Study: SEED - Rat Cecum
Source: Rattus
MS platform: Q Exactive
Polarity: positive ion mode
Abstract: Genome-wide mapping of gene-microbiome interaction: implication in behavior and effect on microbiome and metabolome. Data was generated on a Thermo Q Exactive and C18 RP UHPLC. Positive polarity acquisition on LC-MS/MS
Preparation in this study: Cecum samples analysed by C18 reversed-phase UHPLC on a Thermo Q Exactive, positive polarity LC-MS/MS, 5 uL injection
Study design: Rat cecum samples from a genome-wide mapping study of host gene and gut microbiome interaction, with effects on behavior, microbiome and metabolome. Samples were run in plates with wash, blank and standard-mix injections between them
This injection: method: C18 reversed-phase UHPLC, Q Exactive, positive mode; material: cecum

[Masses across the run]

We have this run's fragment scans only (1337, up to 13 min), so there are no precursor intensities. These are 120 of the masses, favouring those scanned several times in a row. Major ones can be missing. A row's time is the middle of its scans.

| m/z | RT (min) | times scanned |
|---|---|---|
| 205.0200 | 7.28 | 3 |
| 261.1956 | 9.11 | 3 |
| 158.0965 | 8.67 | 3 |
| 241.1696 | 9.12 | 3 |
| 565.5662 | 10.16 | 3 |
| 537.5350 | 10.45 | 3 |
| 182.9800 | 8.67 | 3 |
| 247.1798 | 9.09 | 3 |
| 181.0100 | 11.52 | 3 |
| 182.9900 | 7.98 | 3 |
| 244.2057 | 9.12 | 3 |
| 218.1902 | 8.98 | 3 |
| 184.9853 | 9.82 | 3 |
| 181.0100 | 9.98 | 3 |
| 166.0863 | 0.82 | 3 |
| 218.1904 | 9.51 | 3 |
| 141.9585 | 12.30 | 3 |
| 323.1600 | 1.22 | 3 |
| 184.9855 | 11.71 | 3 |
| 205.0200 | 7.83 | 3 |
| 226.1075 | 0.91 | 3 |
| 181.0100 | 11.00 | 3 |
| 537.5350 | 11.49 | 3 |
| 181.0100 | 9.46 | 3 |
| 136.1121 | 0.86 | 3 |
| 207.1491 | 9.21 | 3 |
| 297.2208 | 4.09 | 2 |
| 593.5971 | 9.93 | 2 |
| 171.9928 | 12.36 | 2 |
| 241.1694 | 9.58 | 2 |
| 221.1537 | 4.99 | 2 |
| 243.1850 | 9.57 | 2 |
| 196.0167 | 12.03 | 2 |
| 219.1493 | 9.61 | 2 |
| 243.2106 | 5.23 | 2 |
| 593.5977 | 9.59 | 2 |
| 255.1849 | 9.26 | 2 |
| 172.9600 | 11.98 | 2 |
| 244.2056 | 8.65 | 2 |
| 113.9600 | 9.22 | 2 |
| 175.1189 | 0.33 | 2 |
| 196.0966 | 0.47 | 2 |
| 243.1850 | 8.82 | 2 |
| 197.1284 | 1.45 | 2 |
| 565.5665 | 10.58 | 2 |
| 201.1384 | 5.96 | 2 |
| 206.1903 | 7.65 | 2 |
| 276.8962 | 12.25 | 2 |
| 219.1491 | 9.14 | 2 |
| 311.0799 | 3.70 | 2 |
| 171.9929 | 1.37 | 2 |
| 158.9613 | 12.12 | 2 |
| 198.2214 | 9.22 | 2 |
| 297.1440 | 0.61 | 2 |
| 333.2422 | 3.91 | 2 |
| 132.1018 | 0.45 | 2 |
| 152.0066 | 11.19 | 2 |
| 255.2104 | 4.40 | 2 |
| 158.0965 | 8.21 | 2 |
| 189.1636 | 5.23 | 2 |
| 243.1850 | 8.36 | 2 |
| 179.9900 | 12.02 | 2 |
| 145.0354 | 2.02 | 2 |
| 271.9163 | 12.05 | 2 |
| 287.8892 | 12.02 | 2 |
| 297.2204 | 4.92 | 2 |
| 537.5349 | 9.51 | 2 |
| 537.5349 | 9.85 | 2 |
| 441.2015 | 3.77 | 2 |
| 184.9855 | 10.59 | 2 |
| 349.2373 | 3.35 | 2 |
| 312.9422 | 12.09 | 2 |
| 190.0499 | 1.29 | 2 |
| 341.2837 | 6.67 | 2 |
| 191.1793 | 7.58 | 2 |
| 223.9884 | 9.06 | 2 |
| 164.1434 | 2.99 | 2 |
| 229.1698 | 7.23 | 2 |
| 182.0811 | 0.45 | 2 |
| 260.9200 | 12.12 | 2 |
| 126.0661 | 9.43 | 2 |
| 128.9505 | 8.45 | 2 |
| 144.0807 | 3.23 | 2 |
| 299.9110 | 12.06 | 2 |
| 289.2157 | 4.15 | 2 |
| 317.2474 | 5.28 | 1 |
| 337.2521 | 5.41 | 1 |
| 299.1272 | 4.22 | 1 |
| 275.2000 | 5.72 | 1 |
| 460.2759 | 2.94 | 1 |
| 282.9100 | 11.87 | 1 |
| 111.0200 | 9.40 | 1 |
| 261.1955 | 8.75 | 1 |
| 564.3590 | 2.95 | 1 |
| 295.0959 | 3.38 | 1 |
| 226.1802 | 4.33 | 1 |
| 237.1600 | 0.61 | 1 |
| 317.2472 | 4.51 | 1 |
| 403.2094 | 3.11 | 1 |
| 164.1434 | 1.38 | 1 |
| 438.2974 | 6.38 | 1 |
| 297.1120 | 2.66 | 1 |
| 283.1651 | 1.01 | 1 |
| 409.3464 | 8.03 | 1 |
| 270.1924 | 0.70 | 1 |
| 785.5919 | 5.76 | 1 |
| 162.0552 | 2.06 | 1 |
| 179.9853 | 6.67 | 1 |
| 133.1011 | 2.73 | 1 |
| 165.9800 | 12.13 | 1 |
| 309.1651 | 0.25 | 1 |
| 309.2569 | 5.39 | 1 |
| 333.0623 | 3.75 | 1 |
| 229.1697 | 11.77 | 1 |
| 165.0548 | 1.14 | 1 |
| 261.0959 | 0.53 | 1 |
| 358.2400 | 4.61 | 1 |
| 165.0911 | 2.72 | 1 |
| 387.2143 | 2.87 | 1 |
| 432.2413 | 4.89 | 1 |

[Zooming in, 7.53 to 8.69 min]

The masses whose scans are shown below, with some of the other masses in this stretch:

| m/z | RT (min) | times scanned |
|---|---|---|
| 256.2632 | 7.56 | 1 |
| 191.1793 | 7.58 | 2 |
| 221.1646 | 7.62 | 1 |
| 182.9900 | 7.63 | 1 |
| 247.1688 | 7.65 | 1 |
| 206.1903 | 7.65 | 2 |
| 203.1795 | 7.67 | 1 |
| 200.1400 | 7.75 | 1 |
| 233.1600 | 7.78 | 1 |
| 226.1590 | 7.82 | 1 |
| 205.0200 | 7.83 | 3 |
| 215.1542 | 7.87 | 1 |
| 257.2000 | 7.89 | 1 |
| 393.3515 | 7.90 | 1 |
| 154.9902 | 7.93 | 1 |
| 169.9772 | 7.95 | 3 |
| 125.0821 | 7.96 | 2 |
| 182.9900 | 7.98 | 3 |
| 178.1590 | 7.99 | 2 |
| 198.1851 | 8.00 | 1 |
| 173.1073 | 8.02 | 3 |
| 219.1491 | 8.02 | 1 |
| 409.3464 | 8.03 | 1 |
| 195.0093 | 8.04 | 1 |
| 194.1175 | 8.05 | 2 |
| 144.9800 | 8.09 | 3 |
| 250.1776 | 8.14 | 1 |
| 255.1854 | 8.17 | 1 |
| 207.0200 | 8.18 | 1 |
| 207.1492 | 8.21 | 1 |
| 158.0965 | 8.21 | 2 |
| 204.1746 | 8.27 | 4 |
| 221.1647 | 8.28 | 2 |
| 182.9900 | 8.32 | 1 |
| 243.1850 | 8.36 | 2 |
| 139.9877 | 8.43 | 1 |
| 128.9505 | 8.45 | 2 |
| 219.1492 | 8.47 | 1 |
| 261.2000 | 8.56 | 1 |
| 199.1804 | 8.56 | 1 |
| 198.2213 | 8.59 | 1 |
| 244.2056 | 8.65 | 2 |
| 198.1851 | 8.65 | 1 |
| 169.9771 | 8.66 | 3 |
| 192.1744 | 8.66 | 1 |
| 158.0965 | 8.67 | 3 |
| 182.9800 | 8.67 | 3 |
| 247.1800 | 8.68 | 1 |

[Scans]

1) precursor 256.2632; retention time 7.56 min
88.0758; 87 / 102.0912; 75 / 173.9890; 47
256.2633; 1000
[M+H]+ of C16H33NO; a weak lead is Palmitamide, CCCCCCCCCCCCCCCC(N)=O or something close to it. (p = 0.52).
Structure candidates for C16H33NO [M+H]+, most likely first: 34% Palmitamide, CCCCCCCCCCCCCCCC(N)=O; 6% N-(12-methyltridecyl)acetamide, CC(=O)NCCCCCCCCCCCC(C)C; 4% N-tetradecylacetamide, CCCCCCCCCCCCCCNC(C)=O; 56% none of these
Assigned peaks: 88.0758 C4H10NO+; 102.0912 C5H12NO+; 256.2633 C16H34NO+ (precursor)

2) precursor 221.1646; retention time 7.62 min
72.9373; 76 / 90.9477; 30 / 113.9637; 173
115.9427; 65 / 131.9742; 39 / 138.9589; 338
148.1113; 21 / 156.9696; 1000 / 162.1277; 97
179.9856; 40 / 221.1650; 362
Likely inorganic or metal-containing ion. (p = 0.80)

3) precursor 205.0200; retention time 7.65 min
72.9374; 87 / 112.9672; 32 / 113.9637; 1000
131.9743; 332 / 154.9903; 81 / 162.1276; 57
Likely inorganic or metal-containing ion. (p = 0.80)

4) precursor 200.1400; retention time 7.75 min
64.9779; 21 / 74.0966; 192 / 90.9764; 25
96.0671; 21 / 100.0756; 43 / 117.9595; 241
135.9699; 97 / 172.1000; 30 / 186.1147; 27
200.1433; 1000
By mass alone: 100.0756 C5H10NO+, 74.0966 C4H12N+. No formula scored well. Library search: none.

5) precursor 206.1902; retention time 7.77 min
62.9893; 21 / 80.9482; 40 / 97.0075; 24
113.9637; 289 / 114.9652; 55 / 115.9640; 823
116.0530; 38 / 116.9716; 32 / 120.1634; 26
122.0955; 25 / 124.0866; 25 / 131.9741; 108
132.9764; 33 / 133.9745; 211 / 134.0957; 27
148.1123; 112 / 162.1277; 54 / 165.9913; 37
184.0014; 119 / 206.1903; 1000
Ion formula probably C14H24N+. Another ion of the same compound would help confirm this. Much of the strong signal is not assigned to this ion.

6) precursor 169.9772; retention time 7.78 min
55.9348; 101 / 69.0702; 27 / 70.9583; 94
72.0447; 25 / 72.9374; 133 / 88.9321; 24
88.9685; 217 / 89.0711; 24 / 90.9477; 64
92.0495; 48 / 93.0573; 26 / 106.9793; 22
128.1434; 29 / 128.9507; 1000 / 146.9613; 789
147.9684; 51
Likely inorganic or metal-containing ion. (p = 0.80)

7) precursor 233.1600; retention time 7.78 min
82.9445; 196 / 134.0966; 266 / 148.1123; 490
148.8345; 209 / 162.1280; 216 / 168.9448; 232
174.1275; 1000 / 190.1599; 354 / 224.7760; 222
No formula scored well. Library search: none.

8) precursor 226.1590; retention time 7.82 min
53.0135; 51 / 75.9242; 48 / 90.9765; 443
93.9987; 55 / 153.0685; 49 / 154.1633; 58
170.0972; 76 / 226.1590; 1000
Neutral losses: C4H8 to 170.0972. No formula scored well. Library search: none.

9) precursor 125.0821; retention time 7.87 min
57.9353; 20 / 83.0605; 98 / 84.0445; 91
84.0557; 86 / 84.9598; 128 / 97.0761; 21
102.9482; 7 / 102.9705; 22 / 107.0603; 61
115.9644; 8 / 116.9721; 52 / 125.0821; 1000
Ion formula probably C5H9N4+.

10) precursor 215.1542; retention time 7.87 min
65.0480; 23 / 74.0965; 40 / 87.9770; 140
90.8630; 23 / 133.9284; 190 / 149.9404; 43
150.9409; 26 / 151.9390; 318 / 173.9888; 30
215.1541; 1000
Likely inorganic or metal-containing ion. (p = 0.80)

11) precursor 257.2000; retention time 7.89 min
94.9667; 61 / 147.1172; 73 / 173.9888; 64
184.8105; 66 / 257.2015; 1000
Ion formula probably C17H25N2+. A better scan would help confirm this.

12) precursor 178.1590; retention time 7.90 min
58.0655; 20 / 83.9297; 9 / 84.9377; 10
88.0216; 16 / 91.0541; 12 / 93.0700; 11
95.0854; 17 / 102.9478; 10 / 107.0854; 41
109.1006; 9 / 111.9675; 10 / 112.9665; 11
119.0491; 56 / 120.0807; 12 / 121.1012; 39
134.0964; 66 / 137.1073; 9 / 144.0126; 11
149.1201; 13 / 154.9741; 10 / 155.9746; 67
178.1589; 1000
Ion C12H20N+, likely [M+H]+ of C12H19N; structure open. (p = 0.74).
Structure candidates, most likely first: 10% triethyl(phenyl)azanium, CC[N+](CC)(CC)c1ccccc1 as [M]+; 5% 9,10-dimethyl-2-azaspiro[5.5]undeca-1,9-diene, CC1=C(C)CC2(C=NCCC2)CC1 as [M+H]+; 4% N-(3-ethyl-6-methylcyclohexa-1,5-dien-1-yl)propan-1-imine, CCC=NC1=CC(CC)CC=C1C as [M+H]+; 81% none of these
Assigned peaks: 58.0655 C3H8N+; 91.0541 C7H7+; 93.0700 C7H9+; 95.0854 C7H11+; 107.0854 C8H11+; 109.1006 C8H13+; 120.0807 C8H10N+; 121.1012 C9H13+; 134.0964 C9H12N+; 149.1201 C10H15N+•; 178.1589 C12H20N+ (precursor)

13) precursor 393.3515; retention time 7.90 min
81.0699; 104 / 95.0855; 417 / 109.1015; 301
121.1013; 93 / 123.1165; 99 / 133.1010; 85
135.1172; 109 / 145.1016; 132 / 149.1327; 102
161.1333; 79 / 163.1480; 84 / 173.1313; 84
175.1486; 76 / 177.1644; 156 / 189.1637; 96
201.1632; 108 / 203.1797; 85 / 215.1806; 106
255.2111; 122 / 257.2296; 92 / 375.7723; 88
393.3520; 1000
Ion formula probably C29H45+. (p = 0.88).
Assigned peaks: 81.0699 C6H9+; 95.0855 C7H11+; 109.1015 C8H13+; 121.1013 C9H13+; 123.1165 C9H15+; 133.1010 C10H13+; 135.1172 C10H15+; 145.1016 C11H13+; 149.1327 C11H17+; 161.1333 C12H17+; 163.1480 C12H19+; 175.1486 C13H19+; 177.1644 C13H21+; 189.1637 C14H21+; 201.1632 C15H21+; 203.1797 C15H23+; 255.2111 C19H27+; 393.3520 C29H45+ (precursor)

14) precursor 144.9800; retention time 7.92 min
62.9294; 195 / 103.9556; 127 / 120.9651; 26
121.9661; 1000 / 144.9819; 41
Likely inorganic or metal-containing ion. A better scan would help confirm this. (p = 0.78)

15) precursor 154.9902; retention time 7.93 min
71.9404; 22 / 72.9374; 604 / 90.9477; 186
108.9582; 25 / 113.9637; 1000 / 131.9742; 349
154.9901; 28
Likely inorganic or metal-containing ion. (p = 0.80)

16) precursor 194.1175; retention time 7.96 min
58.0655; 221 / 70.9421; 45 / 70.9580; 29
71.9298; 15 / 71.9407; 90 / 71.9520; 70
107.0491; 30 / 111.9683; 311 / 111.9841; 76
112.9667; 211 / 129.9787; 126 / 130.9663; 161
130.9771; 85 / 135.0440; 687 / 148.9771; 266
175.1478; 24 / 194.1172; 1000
Ion C11H16NO2+, likely [M]+ of C11H16NO2; structure open.

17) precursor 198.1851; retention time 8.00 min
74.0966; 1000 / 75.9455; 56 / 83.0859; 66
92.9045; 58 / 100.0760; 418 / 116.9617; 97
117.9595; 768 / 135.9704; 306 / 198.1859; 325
Ion C12H24NO+, likely [M+H]+ of C12H23NO; structure open. (p = 0.72).
Assigned peaks: 74.0966 C4H12N+; 83.0859 C6H11+; 100.0760 C5H10NO+; 198.1859 C12H24NO+ (precursor)

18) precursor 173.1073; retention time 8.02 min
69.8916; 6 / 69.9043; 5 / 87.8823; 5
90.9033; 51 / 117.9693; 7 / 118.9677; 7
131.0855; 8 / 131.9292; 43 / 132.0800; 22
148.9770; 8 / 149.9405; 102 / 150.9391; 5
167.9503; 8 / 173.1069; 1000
Likely inorganic or metal-containing ion. (p = 0.80)

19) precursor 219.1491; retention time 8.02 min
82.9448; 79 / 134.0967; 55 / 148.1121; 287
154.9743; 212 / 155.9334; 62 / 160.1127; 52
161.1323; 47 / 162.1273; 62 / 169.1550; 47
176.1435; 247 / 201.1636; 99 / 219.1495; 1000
Ion C13H19N2O+, likely [M+H]+ of C13H18N2O; structure open. (p = 0.83).
Assigned peaks: 134.0967 C9H12N+; 148.1121 C10H14N+; 160.1127 C11H14N+; 161.1323 C12H17+; 162.1273 C11H16N+; 176.1435 C12H18N+; 219.1495 C13H19N2O+ (precursor)

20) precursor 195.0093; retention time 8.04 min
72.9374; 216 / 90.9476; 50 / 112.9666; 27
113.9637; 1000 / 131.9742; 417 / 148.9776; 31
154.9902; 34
Likely inorganic or metal-containing ion. (p = 0.80)

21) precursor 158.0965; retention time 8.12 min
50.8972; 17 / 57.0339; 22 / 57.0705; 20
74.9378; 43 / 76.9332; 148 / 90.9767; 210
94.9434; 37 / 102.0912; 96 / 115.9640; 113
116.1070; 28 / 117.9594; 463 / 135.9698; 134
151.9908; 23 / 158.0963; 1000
Likely inorganic or metal-containing ion. (p = 0.80)

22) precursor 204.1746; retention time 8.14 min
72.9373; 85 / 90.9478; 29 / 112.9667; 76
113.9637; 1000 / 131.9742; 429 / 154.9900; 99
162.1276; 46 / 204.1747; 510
Ion formula probably C14H22N+. Another ion of the same compound would help confirm this. Much of the strong signal is not assigned to this ion.

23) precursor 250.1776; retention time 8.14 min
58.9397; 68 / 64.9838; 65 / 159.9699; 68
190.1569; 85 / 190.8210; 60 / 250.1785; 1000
Ion formula probably C13H25NNaO2+. Another ion of the same compound would help confirm this.

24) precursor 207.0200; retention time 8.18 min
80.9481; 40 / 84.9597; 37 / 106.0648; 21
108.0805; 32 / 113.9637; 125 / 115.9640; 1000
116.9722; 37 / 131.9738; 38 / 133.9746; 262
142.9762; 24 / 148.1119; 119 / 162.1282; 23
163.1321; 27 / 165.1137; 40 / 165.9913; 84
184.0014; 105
Likely inorganic or metal-containing ion. A better scan would help confirm this. (p = 0.78)

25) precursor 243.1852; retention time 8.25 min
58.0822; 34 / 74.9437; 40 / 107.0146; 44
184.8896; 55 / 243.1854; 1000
Ion formula probably C16H23N2+. Another ion of the same compound would help confirm this.

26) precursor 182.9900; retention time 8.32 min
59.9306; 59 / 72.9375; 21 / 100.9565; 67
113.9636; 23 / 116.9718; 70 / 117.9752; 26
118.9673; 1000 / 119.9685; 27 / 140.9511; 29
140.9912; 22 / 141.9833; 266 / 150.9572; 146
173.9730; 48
Likely inorganic or metal-containing ion. (p = 0.80)

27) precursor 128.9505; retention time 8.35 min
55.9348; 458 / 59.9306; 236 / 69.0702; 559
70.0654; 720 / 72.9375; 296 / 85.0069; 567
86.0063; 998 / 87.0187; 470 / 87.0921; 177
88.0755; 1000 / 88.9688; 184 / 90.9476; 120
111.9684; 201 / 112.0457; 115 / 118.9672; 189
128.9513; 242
Likely inorganic or metal-containing ion. A better scan would help confirm this. (p = 0.78)

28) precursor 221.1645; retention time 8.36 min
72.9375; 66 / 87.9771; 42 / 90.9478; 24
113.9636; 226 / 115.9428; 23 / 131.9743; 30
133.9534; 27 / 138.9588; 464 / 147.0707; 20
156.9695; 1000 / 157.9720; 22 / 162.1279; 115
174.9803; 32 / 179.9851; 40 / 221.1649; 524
Likely inorganic or metal-containing ion. (p = 0.80)

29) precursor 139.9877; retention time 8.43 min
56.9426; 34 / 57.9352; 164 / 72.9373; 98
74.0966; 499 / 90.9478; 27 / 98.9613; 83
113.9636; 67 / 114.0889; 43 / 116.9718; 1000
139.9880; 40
Likely inorganic or metal-containing ion. A better scan would help confirm this. (p = 0.78)

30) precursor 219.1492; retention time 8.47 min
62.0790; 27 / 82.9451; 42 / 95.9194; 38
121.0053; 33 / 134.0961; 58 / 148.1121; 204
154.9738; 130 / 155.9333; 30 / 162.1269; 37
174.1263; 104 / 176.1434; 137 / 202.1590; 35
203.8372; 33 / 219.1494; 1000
The ion is C13H19N2O+. A better scan would help confirm this.

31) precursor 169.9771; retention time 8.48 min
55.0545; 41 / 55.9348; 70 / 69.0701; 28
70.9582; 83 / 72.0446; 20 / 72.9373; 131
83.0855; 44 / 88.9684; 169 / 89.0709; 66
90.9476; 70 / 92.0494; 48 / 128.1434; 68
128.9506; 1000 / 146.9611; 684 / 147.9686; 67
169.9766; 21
Likely inorganic or metal-containing ion. (p = 0.80)

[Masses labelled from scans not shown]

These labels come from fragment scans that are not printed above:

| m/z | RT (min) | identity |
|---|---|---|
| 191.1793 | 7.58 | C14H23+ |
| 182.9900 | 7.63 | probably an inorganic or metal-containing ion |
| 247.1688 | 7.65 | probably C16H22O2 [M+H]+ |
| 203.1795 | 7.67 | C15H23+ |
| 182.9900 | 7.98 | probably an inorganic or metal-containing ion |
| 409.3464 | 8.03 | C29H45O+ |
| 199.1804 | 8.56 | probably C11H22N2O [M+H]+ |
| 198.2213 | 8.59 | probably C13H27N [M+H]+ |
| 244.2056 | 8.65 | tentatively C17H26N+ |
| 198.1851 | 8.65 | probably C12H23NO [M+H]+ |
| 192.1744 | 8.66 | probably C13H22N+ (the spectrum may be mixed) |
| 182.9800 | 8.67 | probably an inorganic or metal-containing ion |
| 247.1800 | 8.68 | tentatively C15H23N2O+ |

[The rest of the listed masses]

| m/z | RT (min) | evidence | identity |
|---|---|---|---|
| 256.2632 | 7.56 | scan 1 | tentatively Palmitamide or an isomer, C16H33NO [M+H]+, usually a lab contaminant |
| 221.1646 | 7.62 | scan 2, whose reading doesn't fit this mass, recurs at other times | unassigned (perhaps background, or a peak's tail) |
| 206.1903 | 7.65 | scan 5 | tentatively C14H24N+ (the spectrum may be mixed) |
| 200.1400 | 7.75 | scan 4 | unassigned |
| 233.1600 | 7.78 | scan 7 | unassigned |
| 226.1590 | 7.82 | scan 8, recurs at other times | unassigned (perhaps background, or a peak's tail) |
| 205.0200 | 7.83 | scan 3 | probably an inorganic or metal-containing ion |
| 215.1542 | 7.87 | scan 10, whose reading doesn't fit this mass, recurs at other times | unassigned (perhaps background, or a peak's tail) |
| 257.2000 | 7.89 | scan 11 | tentatively C17H25N2+ |
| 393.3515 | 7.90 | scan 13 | tentatively C29H45+ |
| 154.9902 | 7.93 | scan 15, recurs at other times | probably an inorganic or metal-containing ion (perhaps background, or a peak's tail) |
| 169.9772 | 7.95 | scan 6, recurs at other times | probably an inorganic or metal-containing ion (perhaps background, or a peak's tail) |
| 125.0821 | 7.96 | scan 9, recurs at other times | tentatively C5H9N4+ (perhaps background, or a peak's tail) |
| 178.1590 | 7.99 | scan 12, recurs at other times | probably C12H19N [M+H]+ (perhaps background, or a peak's tail) |
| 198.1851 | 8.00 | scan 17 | probably C12H23NO [M+H]+ |
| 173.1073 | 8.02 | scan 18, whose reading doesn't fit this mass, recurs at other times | unassigned (perhaps background, or a peak's tail) |
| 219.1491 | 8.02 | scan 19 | probably C13H18N2O [M+H]+ |
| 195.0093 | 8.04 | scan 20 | probably an inorganic or metal-containing ion |
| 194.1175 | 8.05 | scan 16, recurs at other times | probably C11H16NO2 [M]+ (perhaps background, or a peak's tail) |
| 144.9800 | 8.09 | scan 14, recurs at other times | probably an inorganic or metal-containing ion (perhaps background, or a peak's tail) |
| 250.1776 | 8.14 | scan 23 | tentatively C13H25NNaO2+ |
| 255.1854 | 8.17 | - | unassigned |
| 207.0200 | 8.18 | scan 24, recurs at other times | probably an inorganic or metal-containing ion (perhaps background, or a peak's tail) |
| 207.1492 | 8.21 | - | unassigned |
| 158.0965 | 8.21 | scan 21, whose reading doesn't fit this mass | unassigned |
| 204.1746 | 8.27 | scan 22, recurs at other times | tentatively C14H22N+ (the spectrum may be mixed) (perhaps background, or a peak's tail) |
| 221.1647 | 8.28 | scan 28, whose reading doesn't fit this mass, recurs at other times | unassigned (perhaps background, or a peak's tail) |
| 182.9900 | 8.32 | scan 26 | probably an inorganic or metal-containing ion |
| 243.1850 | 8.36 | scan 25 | tentatively C16H23N2+ |
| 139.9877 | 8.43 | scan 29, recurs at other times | probably an inorganic or metal-containing ion (perhaps background, or a peak's tail) |
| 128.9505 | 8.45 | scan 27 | probably an inorganic or metal-containing ion |
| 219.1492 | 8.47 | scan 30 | probably C13H19N2O+ |
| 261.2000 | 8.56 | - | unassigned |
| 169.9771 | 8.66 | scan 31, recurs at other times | probably an inorganic or metal-containing ion (perhaps background, or a peak's tail) |
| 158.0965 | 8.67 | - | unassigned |